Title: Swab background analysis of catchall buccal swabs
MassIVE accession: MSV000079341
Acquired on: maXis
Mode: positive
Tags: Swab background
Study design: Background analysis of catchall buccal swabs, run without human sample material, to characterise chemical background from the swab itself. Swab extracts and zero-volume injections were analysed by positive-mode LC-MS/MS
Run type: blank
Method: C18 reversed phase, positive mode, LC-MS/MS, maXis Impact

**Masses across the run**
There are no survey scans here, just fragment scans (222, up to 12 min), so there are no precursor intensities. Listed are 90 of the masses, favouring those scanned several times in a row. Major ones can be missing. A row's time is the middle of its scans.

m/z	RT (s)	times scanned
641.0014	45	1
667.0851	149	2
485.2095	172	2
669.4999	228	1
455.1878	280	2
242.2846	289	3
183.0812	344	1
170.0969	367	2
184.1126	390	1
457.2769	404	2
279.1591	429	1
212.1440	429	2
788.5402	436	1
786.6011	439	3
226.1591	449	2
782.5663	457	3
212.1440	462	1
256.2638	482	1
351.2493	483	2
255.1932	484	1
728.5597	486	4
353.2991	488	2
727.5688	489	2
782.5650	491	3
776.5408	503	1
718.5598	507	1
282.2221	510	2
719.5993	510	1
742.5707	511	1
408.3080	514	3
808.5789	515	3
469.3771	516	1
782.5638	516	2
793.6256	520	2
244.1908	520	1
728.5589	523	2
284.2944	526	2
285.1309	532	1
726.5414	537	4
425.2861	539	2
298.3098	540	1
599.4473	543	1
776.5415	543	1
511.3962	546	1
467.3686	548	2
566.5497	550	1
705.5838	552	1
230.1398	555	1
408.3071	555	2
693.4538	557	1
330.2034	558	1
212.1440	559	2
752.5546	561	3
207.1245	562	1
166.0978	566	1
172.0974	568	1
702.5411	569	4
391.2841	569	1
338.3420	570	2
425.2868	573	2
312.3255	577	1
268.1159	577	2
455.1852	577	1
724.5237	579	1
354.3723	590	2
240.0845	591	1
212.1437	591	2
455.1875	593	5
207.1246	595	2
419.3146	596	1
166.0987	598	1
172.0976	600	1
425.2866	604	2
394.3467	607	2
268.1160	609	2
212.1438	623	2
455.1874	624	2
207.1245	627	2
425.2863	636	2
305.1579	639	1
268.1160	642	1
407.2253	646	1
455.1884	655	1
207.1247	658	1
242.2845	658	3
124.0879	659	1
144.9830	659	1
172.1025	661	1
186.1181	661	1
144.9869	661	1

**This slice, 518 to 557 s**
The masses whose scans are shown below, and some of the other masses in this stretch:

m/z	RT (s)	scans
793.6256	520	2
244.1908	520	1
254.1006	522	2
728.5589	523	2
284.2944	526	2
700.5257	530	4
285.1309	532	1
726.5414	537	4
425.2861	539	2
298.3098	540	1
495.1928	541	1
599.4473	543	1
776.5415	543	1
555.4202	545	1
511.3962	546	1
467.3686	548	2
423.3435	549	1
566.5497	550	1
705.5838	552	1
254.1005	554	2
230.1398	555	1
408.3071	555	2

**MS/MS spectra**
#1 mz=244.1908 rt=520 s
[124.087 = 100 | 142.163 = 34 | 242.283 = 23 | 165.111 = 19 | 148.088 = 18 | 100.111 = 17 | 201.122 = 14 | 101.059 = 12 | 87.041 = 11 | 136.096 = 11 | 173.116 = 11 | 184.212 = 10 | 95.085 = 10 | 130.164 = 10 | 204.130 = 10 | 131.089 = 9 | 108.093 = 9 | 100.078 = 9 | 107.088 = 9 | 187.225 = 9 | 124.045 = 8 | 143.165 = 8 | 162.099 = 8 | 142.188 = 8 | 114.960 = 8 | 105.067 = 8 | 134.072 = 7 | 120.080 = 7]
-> Ion formula probably C13H26NO3+.
Annotated peaks:
- 173.116 C9H17O3+ (loss of C4H9N)
- 136.096 C5H14NO3+
- 120.080 C8H10N+
- 101.059 C5H9O2+
- 100.111 C6H14N+
- 95.085 C7H11+

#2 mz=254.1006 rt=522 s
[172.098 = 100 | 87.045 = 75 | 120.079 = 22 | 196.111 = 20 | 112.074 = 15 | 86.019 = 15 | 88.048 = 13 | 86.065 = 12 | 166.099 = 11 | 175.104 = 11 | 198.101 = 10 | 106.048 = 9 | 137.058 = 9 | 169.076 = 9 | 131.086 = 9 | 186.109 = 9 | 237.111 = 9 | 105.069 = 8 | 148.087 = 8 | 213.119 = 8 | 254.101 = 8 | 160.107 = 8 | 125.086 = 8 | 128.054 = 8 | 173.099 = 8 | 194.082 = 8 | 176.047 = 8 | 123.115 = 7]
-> Tentative formulas, best first: C12H16NO5+ 0.39. Small ions: 87.045 C4H7O2+.

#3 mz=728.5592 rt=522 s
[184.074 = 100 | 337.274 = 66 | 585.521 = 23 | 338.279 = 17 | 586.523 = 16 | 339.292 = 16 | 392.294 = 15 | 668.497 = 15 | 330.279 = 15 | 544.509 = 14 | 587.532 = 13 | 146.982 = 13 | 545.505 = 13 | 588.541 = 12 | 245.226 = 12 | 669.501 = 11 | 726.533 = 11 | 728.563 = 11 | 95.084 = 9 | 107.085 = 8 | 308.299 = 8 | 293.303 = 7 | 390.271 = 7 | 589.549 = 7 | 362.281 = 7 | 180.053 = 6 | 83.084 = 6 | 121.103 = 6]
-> Ion formula probably C41H79NO7P+. Class: Glycerophospholipids.
Annotated peaks:
- 728.563 C41H79NO7P+ (precursor)
- 668.497 C38H71NO6P+ (loss of C3H8O)
- 586.523 C38H68NO3+
- 544.509 C36H66NO2+
- 339.292 C21H39O3+
- 337.274 C21H37O3+
- 330.279 C22H36NO+
- 308.299 C20H38NO+
- 245.226 C18H29+
- 121.103 C9H13+
- 107.085 C8H11+
- 95.084 C7H11+
- 83.084 C6H11+

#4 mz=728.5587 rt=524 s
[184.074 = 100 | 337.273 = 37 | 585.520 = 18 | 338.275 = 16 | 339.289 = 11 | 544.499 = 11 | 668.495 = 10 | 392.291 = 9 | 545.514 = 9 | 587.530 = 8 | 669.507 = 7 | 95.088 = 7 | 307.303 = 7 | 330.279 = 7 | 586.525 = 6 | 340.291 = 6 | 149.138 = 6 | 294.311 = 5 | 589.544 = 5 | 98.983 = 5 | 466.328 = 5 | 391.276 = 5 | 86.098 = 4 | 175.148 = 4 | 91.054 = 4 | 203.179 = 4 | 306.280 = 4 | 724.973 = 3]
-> Ion formula probably C41H79NO7P+. Class: Glycerophospholipids.
Annotated peaks:
- 668.495 C38H71NO6P+ (loss of C3H8O)
- 466.328 C23H49NO6P+
- 339.289 C21H39O3+
- 337.273 C21H37O3+
- 330.279 C22H36NO+
- 307.303 C21H39O+
- 98.983 H4O4P+
- 86.098 C5H12N+

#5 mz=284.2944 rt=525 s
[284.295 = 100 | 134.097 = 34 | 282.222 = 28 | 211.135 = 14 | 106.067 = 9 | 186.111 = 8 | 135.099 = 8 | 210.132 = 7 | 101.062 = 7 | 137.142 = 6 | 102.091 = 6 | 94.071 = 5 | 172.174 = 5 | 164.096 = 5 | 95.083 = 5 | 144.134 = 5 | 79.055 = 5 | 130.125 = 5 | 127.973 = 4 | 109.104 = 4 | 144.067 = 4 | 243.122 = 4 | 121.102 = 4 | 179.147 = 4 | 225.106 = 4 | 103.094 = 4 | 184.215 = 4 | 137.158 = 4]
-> Ion formula probably C18H38NO+.

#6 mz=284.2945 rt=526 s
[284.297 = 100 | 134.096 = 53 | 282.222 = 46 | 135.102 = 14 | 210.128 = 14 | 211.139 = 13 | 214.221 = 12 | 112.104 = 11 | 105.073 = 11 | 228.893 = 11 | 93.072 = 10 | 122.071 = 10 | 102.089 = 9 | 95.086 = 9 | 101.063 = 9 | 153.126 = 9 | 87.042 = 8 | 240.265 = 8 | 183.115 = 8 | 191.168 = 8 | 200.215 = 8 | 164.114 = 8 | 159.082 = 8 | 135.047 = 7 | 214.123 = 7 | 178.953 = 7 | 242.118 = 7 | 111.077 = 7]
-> Ion formula probably C18H38NO+.

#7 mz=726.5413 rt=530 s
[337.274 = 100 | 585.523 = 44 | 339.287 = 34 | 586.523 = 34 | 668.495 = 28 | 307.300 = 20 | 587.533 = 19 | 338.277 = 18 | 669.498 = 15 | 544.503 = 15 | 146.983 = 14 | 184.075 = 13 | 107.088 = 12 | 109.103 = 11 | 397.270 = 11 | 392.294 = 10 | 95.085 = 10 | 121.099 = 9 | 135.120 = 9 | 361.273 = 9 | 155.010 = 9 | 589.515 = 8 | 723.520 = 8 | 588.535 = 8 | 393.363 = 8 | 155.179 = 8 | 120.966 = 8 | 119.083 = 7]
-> Ion formula C41H77NO7P+; adduct and structure open. Class: Glycerophospholipids.
Annotated peaks:
- 668.495 C38H71NO6P+ (loss of C3H6O)
- 586.523 C38H68NO3+
- 585.523 C39H69O3+
- 361.273 C23H37O3+
- 339.287 C21H39O3+
- 337.274 C21H37O3+
- 307.300 C21H39O+
- 155.179 C11H23+
- 155.010 C3H8O5P+
- 146.983 C4H4O4P+
- 109.103 C8H13+
- 95.085 C7H11+

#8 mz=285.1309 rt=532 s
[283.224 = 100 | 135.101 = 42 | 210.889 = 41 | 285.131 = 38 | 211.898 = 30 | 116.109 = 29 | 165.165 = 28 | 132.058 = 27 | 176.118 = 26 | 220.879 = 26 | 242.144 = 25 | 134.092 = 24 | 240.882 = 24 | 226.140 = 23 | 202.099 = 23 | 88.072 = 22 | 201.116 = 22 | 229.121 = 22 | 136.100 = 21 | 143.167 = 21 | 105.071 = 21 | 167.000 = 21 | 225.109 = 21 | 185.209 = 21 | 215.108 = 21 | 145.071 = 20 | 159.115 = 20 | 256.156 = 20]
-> Precursor loses C2H4O2 to 225.109. Small ions: 165.165 C12H21+, 135.101 C6H15O3+.

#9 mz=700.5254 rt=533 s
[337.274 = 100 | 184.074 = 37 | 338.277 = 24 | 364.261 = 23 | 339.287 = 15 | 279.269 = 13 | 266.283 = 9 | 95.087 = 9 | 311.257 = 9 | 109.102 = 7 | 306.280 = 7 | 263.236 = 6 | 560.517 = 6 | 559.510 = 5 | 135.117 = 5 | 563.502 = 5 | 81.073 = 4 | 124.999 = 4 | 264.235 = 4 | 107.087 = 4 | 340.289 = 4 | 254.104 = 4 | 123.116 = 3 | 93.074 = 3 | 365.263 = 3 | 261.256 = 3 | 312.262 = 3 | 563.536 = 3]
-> Ion formula C39H75NO7P+; adduct and structure open.
Annotated peaks:
- 560.517 C33H71NO3P+
- 559.510 C37H67O3+
- 339.287 C21H39O3+
- 337.274 C21H37O3+
- 311.257 C19H35O3+
- 306.280 C20H36NO+
- 279.269 C19H35O+
- 266.283 C18H36N+
- 263.236 C18H31O+
- 135.117 C10H15+
- 109.102 C8H13+
- 95.087 C7H11+

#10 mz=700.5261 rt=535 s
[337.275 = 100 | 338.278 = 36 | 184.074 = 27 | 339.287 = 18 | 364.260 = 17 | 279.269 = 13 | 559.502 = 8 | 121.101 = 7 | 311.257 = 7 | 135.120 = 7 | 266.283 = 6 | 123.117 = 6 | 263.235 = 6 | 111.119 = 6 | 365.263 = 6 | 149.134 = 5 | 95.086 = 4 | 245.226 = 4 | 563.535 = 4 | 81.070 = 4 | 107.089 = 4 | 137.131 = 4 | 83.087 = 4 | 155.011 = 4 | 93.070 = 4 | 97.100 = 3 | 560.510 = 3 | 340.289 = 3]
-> Ion formula C39H75NO7P+; adduct and structure open. Class: Glycerophospholipids.
Annotated peaks:
- 339.287 C21H39O3+
- 337.275 C21H37O3+
- 311.257 C19H35O3+
- 279.269 C19H35O+
- 266.283 C18H36N+
- 263.235 C18H31O+
- 245.226 C18H29+
- 184.074 C5H15NO4P+
- 149.134 C11H17+
- 123.117 C9H15+
- 121.101 C9H13+
- 95.086 C7H11+

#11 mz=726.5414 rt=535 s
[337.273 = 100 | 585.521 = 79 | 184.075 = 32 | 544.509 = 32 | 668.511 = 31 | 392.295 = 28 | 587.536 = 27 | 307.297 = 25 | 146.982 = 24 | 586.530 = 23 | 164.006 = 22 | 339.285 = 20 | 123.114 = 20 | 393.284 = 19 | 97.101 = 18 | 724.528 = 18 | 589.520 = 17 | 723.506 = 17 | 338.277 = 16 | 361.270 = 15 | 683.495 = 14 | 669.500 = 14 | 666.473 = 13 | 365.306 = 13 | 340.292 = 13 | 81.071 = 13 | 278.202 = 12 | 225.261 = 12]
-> Ion formula probably C41H77NO7P+. Class: Glycerophospholipids.
Annotated peaks:
- 683.495 C39H72O7P+ (loss of C2H5N)
- 589.520 C38H69O4+
- 586.530 C35H73NO3P+
- 585.521 C39H69O3+
- 544.509 C36H66NO2+
- 365.306 C23H41O3+
- 337.273 C21H37O3+
- 307.297 C21H39O+
- 225.261 C16H33+
- 97.101 C7H13+
- 81.071 C6H9+

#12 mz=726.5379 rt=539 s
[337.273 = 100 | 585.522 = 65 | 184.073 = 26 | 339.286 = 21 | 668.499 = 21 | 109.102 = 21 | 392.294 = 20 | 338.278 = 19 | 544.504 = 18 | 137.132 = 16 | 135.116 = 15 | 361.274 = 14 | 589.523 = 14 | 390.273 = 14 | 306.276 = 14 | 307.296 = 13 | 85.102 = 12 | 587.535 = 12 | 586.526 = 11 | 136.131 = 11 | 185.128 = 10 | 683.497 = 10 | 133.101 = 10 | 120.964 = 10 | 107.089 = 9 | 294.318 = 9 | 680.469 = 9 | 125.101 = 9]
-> Ion formula probably C41H77NO7P+.
Annotated peaks:
- 683.497 C39H72O7P+ (loss of C2H5N)
- 668.499 C38H71NO6P+ (loss of C3H6O)
- 589.523 C38H69O4+
- 585.522 C39H69O3+
- 390.273 C20H41NO4P+
- 361.274 C23H37O3+
- 339.286 C21H39O3+
- 337.273 C21H37O3+
- 306.276 C20H36NO+
- 294.318 C20H40N+
- 184.073 C5H15NO4P+
- 137.132 C10H17+
- 135.116 C10H15+
- 133.101 C10H13+
- 109.102 C8H13+
- 85.102 C6H13+

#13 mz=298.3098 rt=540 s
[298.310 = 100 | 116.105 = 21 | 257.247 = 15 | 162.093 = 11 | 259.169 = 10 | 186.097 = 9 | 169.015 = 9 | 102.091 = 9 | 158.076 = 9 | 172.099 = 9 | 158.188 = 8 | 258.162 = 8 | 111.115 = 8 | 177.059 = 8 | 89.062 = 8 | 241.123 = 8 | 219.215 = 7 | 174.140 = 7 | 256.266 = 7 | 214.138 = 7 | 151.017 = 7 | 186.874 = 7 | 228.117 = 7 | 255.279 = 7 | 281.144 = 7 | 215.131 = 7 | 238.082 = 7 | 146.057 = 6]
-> Ion formula probably C19H40NO+.

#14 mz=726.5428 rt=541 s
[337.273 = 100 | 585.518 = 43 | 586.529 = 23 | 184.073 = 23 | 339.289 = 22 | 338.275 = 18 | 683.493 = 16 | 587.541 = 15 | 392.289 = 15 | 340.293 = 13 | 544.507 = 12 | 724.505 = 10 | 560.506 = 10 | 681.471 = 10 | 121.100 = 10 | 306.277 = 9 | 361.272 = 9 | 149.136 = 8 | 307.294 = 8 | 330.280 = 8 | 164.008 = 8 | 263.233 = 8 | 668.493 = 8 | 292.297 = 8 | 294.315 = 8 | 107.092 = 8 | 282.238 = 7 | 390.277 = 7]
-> Ion formula C41H77NO7P+; adduct and structure open.
Annotated peaks:
- 587.541 C39H71O3+
- 586.529 C35H73NO3P+
- 560.506 C36H66NO3+
- 392.289 C20H43NO4P+
- 361.272 C23H37O3+
- 339.289 C21H39O3+
- 337.273 C21H37O3+
- 330.280 C22H36NO+
- 306.277 C20H36NO+
- 294.315 C20H40N+
- 292.297 C20H38N+
- 184.073 C5H15NO4P+
- 121.100 C9H13+

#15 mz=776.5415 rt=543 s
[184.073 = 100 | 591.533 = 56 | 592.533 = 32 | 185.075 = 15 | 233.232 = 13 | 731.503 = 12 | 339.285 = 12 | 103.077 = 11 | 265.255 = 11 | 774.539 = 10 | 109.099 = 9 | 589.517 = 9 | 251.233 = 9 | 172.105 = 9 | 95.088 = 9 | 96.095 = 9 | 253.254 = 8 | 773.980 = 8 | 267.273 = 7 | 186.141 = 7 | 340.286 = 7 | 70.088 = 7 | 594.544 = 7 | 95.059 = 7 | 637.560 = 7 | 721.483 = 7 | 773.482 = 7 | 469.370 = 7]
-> [M+H]+ of PS 35:1, C41H78NO10P (rule-based lipid annotation).
Annotated peaks:
- 592.533 C37H70NO4+
- 469.370 C24H54O6P+
- 340.286 C20H38NO3+
- 265.255 C18H33O+
- 253.254 C17H33O+
- 109.099 C8H13+

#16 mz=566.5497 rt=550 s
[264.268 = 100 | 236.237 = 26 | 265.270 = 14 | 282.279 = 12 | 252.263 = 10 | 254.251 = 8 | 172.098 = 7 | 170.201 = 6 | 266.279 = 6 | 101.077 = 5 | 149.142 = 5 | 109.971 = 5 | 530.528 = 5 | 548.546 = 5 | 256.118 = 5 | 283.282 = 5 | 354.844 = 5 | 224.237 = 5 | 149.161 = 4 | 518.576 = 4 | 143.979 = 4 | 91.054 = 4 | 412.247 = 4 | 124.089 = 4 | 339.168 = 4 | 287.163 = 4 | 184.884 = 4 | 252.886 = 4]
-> The fragments point to ceramide: Cer 18:1;O2/18:0, C36H71NO3, [M+H]+.
Annotated peaks:
- 548.546 C36H70NO2+ (loss of H2O)
- 530.528 C36H68NO+ (loss of 2 H2O)
- 282.279 C18H36NO+
- 264.268 C18H34N+
- 254.251 C16H32NO+
- 236.237 C16H30N+
- 224.237 C15H30N+
- 172.098 C8H14NO3+
- 91.054 C7H7+

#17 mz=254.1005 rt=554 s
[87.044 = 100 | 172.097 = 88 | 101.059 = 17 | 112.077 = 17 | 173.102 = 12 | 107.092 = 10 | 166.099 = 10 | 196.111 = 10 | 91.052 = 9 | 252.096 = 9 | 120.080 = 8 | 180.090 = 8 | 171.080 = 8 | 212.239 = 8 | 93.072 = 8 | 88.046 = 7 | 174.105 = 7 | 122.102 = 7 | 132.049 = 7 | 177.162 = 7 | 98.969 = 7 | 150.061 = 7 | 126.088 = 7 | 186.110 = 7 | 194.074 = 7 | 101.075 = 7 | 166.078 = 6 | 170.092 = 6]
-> Tentative formulas, best first: C12H16NO5+ 0.37. Small ions: 87.044 C4H7O2+.

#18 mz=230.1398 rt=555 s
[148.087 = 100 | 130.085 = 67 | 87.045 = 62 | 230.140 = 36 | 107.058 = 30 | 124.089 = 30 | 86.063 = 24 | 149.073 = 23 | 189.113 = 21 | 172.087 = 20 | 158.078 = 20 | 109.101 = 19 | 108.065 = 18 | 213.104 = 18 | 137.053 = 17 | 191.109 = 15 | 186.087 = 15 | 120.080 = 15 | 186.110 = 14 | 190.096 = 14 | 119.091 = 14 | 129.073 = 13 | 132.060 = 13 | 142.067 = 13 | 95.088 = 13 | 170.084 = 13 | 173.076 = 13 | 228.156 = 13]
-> Ion formula probably C12H16N5+. This spectrum alone may not be enough to confirm it. Much of the strong signal is not assigned to this ion.

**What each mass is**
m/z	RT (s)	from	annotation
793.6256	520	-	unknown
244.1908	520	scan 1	tentatively C13H26NO3+
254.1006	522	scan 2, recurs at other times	unknown (perhaps background, or a peak's tail)
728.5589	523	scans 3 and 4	tentatively C41H79NO7P+
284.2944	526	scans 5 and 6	tentatively C18H38NO+
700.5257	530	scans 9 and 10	C39H75NO7P+
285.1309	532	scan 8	unknown
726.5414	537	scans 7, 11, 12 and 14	C41H77NO7P+
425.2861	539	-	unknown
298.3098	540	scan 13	tentatively C19H40NO+
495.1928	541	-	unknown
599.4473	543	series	probably an ethoxylated polymer, in a series with steps of C2H4O
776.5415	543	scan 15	PS 35:1, C41H78NO10P [M+H]+
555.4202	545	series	probably an ethoxylated polymer, in a series with steps of C2H4O
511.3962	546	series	probably an ethoxylated polymer, in a series with steps of C2H4O
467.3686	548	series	probably an ethoxylated polymer, in a series with steps of C2H4O
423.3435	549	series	probably an ethoxylated polymer, in a series with steps of C2H4O
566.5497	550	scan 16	Cer 18:1;O2/18:0, C36H71NO3 [M+H]+
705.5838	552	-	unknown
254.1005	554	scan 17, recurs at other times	unknown (perhaps background, or a peak's tail)
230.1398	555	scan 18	tentatively C12H16N5+ (the spectrum may be mixed)
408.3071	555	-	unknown